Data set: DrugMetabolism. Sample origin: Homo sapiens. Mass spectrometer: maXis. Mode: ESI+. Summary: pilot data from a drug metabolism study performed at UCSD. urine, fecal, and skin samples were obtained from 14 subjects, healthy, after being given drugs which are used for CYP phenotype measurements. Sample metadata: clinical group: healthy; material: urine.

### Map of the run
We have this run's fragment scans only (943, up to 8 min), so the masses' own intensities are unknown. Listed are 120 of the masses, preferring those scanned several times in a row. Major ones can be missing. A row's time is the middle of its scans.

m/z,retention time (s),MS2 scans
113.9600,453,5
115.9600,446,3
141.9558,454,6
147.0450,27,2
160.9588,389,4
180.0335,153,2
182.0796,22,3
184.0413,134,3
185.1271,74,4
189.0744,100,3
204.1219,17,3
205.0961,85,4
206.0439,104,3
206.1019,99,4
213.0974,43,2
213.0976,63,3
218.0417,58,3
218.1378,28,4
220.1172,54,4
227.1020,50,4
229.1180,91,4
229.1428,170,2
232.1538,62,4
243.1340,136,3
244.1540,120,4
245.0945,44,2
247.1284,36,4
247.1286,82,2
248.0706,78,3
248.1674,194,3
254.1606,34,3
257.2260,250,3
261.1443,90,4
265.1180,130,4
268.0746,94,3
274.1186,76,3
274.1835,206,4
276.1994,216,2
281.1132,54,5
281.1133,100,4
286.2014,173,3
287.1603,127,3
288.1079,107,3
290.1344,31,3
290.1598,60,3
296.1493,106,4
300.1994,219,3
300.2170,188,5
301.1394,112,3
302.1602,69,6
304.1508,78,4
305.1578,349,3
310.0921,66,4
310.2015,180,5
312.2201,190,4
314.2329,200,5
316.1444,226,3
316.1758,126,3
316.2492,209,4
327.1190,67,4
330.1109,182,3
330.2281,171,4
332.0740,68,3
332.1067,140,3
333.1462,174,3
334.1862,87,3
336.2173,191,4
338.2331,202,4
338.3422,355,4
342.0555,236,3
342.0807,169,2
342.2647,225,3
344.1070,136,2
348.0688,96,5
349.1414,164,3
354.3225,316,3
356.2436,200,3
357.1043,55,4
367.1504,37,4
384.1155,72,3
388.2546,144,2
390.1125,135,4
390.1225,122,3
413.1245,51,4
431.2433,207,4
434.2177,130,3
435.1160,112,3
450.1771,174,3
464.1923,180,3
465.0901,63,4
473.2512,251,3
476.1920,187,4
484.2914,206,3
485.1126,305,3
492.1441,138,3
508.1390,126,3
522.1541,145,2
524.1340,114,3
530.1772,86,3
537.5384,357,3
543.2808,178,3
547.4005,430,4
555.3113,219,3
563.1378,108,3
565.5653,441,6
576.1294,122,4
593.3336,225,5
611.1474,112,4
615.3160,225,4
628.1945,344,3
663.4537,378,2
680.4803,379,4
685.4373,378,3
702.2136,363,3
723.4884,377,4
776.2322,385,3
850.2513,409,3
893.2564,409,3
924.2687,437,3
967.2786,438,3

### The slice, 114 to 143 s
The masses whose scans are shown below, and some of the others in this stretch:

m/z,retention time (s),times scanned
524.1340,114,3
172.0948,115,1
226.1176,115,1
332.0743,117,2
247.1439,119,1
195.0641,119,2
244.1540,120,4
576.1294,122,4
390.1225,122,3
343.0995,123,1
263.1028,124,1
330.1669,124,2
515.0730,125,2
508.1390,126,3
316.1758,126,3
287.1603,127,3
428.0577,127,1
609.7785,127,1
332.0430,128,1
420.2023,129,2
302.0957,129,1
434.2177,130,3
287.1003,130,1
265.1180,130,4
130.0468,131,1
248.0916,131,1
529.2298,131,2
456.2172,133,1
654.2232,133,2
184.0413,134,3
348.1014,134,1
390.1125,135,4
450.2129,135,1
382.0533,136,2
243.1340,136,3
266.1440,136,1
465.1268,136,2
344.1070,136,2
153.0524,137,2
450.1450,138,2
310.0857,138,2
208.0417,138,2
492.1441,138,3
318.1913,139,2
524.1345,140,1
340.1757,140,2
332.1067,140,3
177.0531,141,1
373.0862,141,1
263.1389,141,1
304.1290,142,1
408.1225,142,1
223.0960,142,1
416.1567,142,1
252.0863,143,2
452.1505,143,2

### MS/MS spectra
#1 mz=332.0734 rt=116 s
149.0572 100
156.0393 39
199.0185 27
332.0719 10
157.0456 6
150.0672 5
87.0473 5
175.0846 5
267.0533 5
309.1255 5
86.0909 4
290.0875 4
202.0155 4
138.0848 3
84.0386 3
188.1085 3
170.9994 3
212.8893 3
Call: Tentatively Indoxyl-beta-glucuronide, O=C(O)C1OC(Oc2c[nH]c3ccccc23)C(O)C(O)C1O or a related isomer (C14H15NO7, [M+Na]+).
Peak assignments: m/z 149.0572 C7H10NaO2+ | m/z 332.0719 precursor

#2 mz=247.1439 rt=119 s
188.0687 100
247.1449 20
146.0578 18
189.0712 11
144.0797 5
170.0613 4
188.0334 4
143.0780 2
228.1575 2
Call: Best ion formula, uncertain: C14H19N2O2+. This scan alone may not settle the call. Some main peaks are unassigned, so the spectrum may be mixed.

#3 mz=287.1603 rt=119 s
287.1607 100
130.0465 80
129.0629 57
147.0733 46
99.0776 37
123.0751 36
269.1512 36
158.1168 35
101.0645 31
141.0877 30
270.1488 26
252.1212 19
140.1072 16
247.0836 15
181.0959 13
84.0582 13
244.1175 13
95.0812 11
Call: Composition C13H23N2O5+; not identified further.

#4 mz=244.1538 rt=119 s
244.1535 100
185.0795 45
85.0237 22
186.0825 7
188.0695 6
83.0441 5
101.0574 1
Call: Composition C12H22NO4+; not identified further. Class: Fatty Acyls.
Peak assignments: m/z 185.0795 C9H13O4+ (C3H9N lost) | m/z 244.1535 precursor

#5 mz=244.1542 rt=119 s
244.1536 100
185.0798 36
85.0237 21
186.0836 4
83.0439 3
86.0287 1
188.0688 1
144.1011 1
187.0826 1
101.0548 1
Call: Composition C12H22NO4+; not identified further. Class: Fatty Acyls.
Peak assignments: m/z 185.0798 C9H13O4+ (C3H9N lost) | m/z 244.1536 precursor

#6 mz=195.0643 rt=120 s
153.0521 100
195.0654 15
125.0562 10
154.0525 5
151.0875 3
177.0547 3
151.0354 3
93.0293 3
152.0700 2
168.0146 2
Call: Composition C10H11O4+; not identified further. This scan alone may not settle the call. Some main peaks are unassigned, so the spectrum may be mixed.

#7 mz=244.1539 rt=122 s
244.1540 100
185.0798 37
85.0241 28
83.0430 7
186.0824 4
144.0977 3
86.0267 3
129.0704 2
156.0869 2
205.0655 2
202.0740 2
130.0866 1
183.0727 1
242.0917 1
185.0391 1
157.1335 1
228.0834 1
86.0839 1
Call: Composition C12H22NO4+; not identified further. Class: Fatty Acyls.
Peak assignments: m/z 185.0798 C9H13O4+ (C3H9N lost) | m/z 244.1540 precursor

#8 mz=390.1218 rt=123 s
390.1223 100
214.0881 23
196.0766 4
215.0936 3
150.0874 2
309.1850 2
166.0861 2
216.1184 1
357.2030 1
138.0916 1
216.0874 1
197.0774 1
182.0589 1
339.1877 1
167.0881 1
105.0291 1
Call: Ion C16H24NO8S+, likely [M]+ of C16H24NO8S; structure open. Class: Cinnamic acids and derivatives. This scan alone may not settle the call.
Peak assignments: m/z 166.0861 C9H12NO2+ | m/z 214.0881 C10H16NO2S+ | m/z 390.1223 precursor
Candidates for C16H24NO8S [M]+, with the chance of each: COc1cc(C=CC(=O)OCC[N+](C)(C)C)cc(OC)c1OS(=O)(=O)O (in silico): 0.12 | not listed: 0.88

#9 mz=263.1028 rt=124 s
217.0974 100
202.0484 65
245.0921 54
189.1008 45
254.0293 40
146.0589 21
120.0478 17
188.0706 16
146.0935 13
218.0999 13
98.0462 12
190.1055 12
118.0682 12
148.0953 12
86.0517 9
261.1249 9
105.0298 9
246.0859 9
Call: Composition C13H15N2O4+; not identified further.
Peak assignments: m/z 105.0298 C2H5N2O3+ | m/z 146.0589 C9H8NO+ | m/z 188.0706 C11H10NO2+ (C2H5NO2 lost) | m/z 189.1008 C11H13N2O+ (C2H2O3 lost) | m/z 202.0484 C11H8NO3+ (C2H7NO lost) | m/z 217.0974 C12H13N2O2+ (CH2O2 lost) | m/z 245.0921 C13H13N2O3+ (H2O lost)

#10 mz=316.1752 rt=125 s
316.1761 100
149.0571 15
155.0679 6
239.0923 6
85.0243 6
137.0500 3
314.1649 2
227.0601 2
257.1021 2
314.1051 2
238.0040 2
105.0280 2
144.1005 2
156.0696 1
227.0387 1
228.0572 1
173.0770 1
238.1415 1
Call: Best ion formula, uncertain: C15H26NO6+. This scan alone may not settle the call.

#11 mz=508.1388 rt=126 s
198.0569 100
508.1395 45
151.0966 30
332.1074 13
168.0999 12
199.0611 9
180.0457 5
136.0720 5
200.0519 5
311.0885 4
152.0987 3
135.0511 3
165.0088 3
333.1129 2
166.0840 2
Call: Best ion formula, uncertain: C22H26N3O9S+.
Peak assignments: m/z 136.0720 C3H10N3O3+ | m/z 151.0966 C6H15O4+ | m/z 198.0569 C9H12NO2S+ | m/z 200.0519 C12H10NS+ | m/z 508.1395 precursor
Candidates for C22H25N3O9S [M+H]+, with the chance of each: COc1c(C)cnc(CS(=O)c2nc3ccc(OC4OC(C(=O)O)C(O)C(O)C4O)cc3[nH]2)c1C (in silico): 0.14 | not listed: 0.86

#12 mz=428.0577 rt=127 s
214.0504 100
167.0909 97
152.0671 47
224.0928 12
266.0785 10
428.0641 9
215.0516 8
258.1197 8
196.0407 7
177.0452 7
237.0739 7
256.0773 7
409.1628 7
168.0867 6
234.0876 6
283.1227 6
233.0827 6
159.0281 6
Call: No confident formula. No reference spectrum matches.

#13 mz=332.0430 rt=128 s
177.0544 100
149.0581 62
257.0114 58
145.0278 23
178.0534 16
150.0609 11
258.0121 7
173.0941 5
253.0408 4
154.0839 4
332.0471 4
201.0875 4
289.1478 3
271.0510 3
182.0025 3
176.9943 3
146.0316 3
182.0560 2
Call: Best ion formula, uncertain: C12H14NO8S+.
Peak assignments: m/z 145.0278 C9H5O2+ | m/z 177.0544 C10H9O3+ | m/z 257.0114 C10H9O6S+ (C2H5NO2 lost)

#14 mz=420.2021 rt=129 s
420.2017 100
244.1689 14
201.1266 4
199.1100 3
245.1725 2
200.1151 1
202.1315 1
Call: Tentatively O=C(O)C1OC(Oc2ccc3c(c2)C24CCCCC2C(C3)NCC4)C(O)C(O)C1O or a related isomer (C22H29NO7, [M+H]+). Class: Morphinans.
Peak assignments: m/z 199.1100 C14H15O+ | m/z 201.1266 C14H17O+ | m/z 244.1689 C16H22NO+ | m/z 420.2017 precursor

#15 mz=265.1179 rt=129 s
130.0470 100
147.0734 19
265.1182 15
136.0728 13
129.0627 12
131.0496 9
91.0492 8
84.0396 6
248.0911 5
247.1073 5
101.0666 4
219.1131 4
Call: Composition C13H17N2O4+; not identified further. This scan alone may not settle the call. Some main peaks are unassigned, so the spectrum may be mixed.

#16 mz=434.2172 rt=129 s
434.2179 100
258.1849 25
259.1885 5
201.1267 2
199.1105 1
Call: Tentatively dextrorphan O-glucuronide, CN1CCC23CCCCC2C1Cc1ccc(OC2OC(C(=O)O)C(O)C(O)C2O)cc13 or a related isomer (C23H31NO7, [M+H]+). Class: Morphinans.
Peak assignments: m/z 199.1105 C14H15O+ | m/z 201.1267 C14H17O+ | m/z 258.1849 C17H24NO+ | m/z 434.2179 precursor

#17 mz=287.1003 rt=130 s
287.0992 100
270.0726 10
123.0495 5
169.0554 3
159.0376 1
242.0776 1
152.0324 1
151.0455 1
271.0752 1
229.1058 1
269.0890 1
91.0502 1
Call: Phenylacetylglutamine, C13H16N2O4, [M+Na]+, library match (level 2). SMILES NC(=O)CCC(NC(=O)Cc1ccccc1)C(=O)O. (Organic acids and derivatives / Carboxylic acids and derivatives).
Peak assignments: m/z 270.0726 C13H13NNaO4+ (NH3 lost) | m/z 287.0992 precursor

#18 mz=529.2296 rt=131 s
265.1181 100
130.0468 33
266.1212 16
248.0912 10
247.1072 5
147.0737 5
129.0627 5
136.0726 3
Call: Elutes with scan 17, and the two masses fit one molecule, C13H16N2O4, as [M+Na]+ there and [2M+H]+ here. So this ion is probably C26H33N4O8+.
Peak assignments: m/z 247.1072 C13H15N2O3+ | m/z 248.0912 C13H14NO4+ | m/z 265.1181 C13H17N2O4+

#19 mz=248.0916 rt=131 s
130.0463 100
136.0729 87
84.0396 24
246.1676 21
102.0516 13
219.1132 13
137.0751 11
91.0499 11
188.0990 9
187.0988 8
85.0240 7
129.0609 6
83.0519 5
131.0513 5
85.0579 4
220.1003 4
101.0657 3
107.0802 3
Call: Composition C13H14NO4+; not identified further. This ion alone may not settle the call. Some main peaks are unassigned, so the spectrum may be mixed.

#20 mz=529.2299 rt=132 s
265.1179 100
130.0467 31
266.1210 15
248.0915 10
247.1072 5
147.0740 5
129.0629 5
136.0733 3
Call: Elutes with scan 17, and the two masses fit one molecule, C13H16N2O4, as [M+Na]+ there and [2M+H]+ here. That would make the ion C26H33N4O8+.
Peak assignments: m/z 247.1072 C13H15N2O3+ | m/z 248.0915 C13H14NO4+ | m/z 265.1179 C13H17N2O4+

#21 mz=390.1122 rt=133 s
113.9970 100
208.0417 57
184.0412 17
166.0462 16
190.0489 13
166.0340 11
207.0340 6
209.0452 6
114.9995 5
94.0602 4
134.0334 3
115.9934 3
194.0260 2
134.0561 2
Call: Composition C18H20N3O5S+; not identified further.

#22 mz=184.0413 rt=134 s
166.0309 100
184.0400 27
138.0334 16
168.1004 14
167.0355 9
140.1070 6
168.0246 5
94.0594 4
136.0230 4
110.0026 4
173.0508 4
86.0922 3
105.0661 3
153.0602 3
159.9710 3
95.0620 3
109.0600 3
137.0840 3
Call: Composition C8H10NO2S+; not identified further. Possibly formed in the source.
Peak assignments: m/z 166.0309 C8H8NOS+ (H2O lost) | m/z 184.0400 precursor

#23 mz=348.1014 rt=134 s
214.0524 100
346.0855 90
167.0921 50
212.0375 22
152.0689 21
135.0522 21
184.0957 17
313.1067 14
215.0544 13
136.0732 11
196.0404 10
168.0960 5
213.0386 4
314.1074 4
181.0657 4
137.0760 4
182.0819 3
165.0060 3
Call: Ion C16H18N3O4S+, likely [M+H]+ of C16H17N3O4S; structure open.

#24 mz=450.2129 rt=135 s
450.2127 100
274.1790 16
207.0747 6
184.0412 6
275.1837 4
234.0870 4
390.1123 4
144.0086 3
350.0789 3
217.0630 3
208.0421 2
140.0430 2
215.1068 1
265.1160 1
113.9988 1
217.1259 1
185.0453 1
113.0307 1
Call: Best ion formula, uncertain: C23H32NO8+. This scan alone may not settle the call.

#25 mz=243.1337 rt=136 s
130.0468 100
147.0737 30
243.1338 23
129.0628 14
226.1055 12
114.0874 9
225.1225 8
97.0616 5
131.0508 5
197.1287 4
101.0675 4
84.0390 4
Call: Ion C11H19N2O4+, likely [M+H]+ of C11H18N2O4; structure open. Some main peaks are unassigned, so the spectrum may be mixed.

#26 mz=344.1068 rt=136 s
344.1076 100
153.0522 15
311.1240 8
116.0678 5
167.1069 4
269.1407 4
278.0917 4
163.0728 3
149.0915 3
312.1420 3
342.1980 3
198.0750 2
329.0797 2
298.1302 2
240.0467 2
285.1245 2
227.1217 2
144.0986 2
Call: Low-mass fragments fit 149.0915 C5H13N2O3+. No confident formula. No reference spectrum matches.

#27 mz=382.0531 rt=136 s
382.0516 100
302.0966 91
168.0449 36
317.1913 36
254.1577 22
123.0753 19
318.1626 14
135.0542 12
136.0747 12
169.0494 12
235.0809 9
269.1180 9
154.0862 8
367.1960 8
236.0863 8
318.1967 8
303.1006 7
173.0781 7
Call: Best ion formula, uncertain: C15H16N3O5S2+. This scan alone may not settle the call.

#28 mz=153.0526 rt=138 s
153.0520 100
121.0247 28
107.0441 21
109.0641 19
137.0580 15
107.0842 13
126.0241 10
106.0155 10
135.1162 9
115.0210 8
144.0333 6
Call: Best ion formula, uncertain: C6H10NaO3+. This scan alone may not settle the call.

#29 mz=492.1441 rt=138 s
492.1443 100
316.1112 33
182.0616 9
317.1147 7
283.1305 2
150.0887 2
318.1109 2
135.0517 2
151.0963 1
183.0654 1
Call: Best ion formula, uncertain: C22H26N3O8S+.
Peak assignments: m/z 316.1112 C16H18N3O2S+ | m/z 492.1443 precursor
Candidates for C22H25N3O8S [M+H]+, with the chance of each: COc1c(C)cnc(CSc2nc3ccc(OC4OC(C(=O)O)C(O)C(O)C4O)cc3[nH]2)c1C (in silico): 0.17 | not listed: 0.83

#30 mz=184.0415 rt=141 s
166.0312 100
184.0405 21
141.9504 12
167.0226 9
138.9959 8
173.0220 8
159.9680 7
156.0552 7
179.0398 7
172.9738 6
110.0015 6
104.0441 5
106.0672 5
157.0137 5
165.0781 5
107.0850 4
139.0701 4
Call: Composition C8H10NO2S+; not identified further. Possibly formed in the source.
Peak assignments: m/z 166.0312 C8H8NOS+ (H2O lost) | m/z 184.0405 precursor

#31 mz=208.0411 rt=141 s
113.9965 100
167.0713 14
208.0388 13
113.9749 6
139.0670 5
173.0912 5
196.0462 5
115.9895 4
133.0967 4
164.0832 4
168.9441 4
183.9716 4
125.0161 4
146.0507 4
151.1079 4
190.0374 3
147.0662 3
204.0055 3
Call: Composition C10H10NO2S+; not identified further. Possibly formed in the source. Some main peaks are unassigned, so the spectrum may be mixed.

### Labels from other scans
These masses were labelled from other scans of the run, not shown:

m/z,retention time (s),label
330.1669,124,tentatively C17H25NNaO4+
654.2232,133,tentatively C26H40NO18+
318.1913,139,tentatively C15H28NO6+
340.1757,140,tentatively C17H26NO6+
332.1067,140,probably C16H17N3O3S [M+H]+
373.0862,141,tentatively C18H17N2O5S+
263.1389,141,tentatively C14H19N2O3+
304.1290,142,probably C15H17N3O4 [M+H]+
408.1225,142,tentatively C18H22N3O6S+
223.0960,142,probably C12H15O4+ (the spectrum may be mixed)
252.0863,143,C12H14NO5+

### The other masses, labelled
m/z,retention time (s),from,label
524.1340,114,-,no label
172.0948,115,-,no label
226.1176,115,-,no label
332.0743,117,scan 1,"tentatively Indoxyl-beta-glucuronide or an isomer, C14H15NO7 [M+Na]+"
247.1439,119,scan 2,tentatively C14H19N2O2+ (the spectrum may be mixed)
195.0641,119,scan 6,probably C10H11O4+ (the spectrum may be mixed)
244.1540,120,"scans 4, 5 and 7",C12H22NO4+
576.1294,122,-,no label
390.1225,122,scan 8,probably C16H24NO8S [M]+
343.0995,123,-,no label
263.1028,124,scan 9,C13H15N2O4+
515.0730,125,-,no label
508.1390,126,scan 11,tentatively C22H26N3O9S+
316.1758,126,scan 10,tentatively C15H26NO6+
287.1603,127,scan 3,probably C13H23N2O5+
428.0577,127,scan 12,no label
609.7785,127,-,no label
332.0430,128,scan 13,tentatively C12H14NO8S+
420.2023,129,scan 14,"tentatively O=C(O)C1OC(Oc2ccc3c(c2)C24CCCCC2C(C3)NCC4)C(O)C(O)C1O or an isomer, C22H29NO7 [M+H]+"
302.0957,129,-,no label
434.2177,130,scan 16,"tentatively dextrorphan O-glucuronide or an isomer, C23H31NO7 [M+H]+"
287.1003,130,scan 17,"putatively Phenylacetylglutamine, C13H16N2O4 [M+Na]+"
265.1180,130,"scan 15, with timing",probably [M+H]+ of the molecule that gives 287.1003 (putatively Phenylacetylglutamine)
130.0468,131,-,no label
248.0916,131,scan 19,probably C13H14NO4+ (the spectrum may be mixed)
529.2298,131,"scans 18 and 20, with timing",probably [2M+H]+ of the molecule that gives 287.1003 (putatively Phenylacetylglutamine)
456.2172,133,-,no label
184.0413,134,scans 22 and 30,probably C8H10NO2S+
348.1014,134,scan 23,probably C16H17N3O4S [M+H]+
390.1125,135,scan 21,probably C18H20N3O5S+
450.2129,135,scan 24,tentatively C23H32NO8+
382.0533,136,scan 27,tentatively C15H16N3O5S2+
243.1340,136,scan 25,probably C11H18N2O4 [M+H]+ (the spectrum may be mixed)
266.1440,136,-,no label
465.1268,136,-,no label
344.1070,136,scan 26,no label
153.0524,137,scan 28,tentatively C6H10NaO3+
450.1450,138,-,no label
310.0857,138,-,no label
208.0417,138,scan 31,probably C10H10NO2S+ (the spectrum may be mixed)
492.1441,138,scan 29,tentatively C22H26N3O8S+
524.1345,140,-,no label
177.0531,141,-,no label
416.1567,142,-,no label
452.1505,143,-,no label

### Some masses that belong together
- At 130 s, 3 masses probably come from one molecule, putatively Phenylacetylglutamine (C13H16N2O4): 287.1003 [M+Na]+, 265.1180 [M+H]+ and 529.2298 [2M+H]+.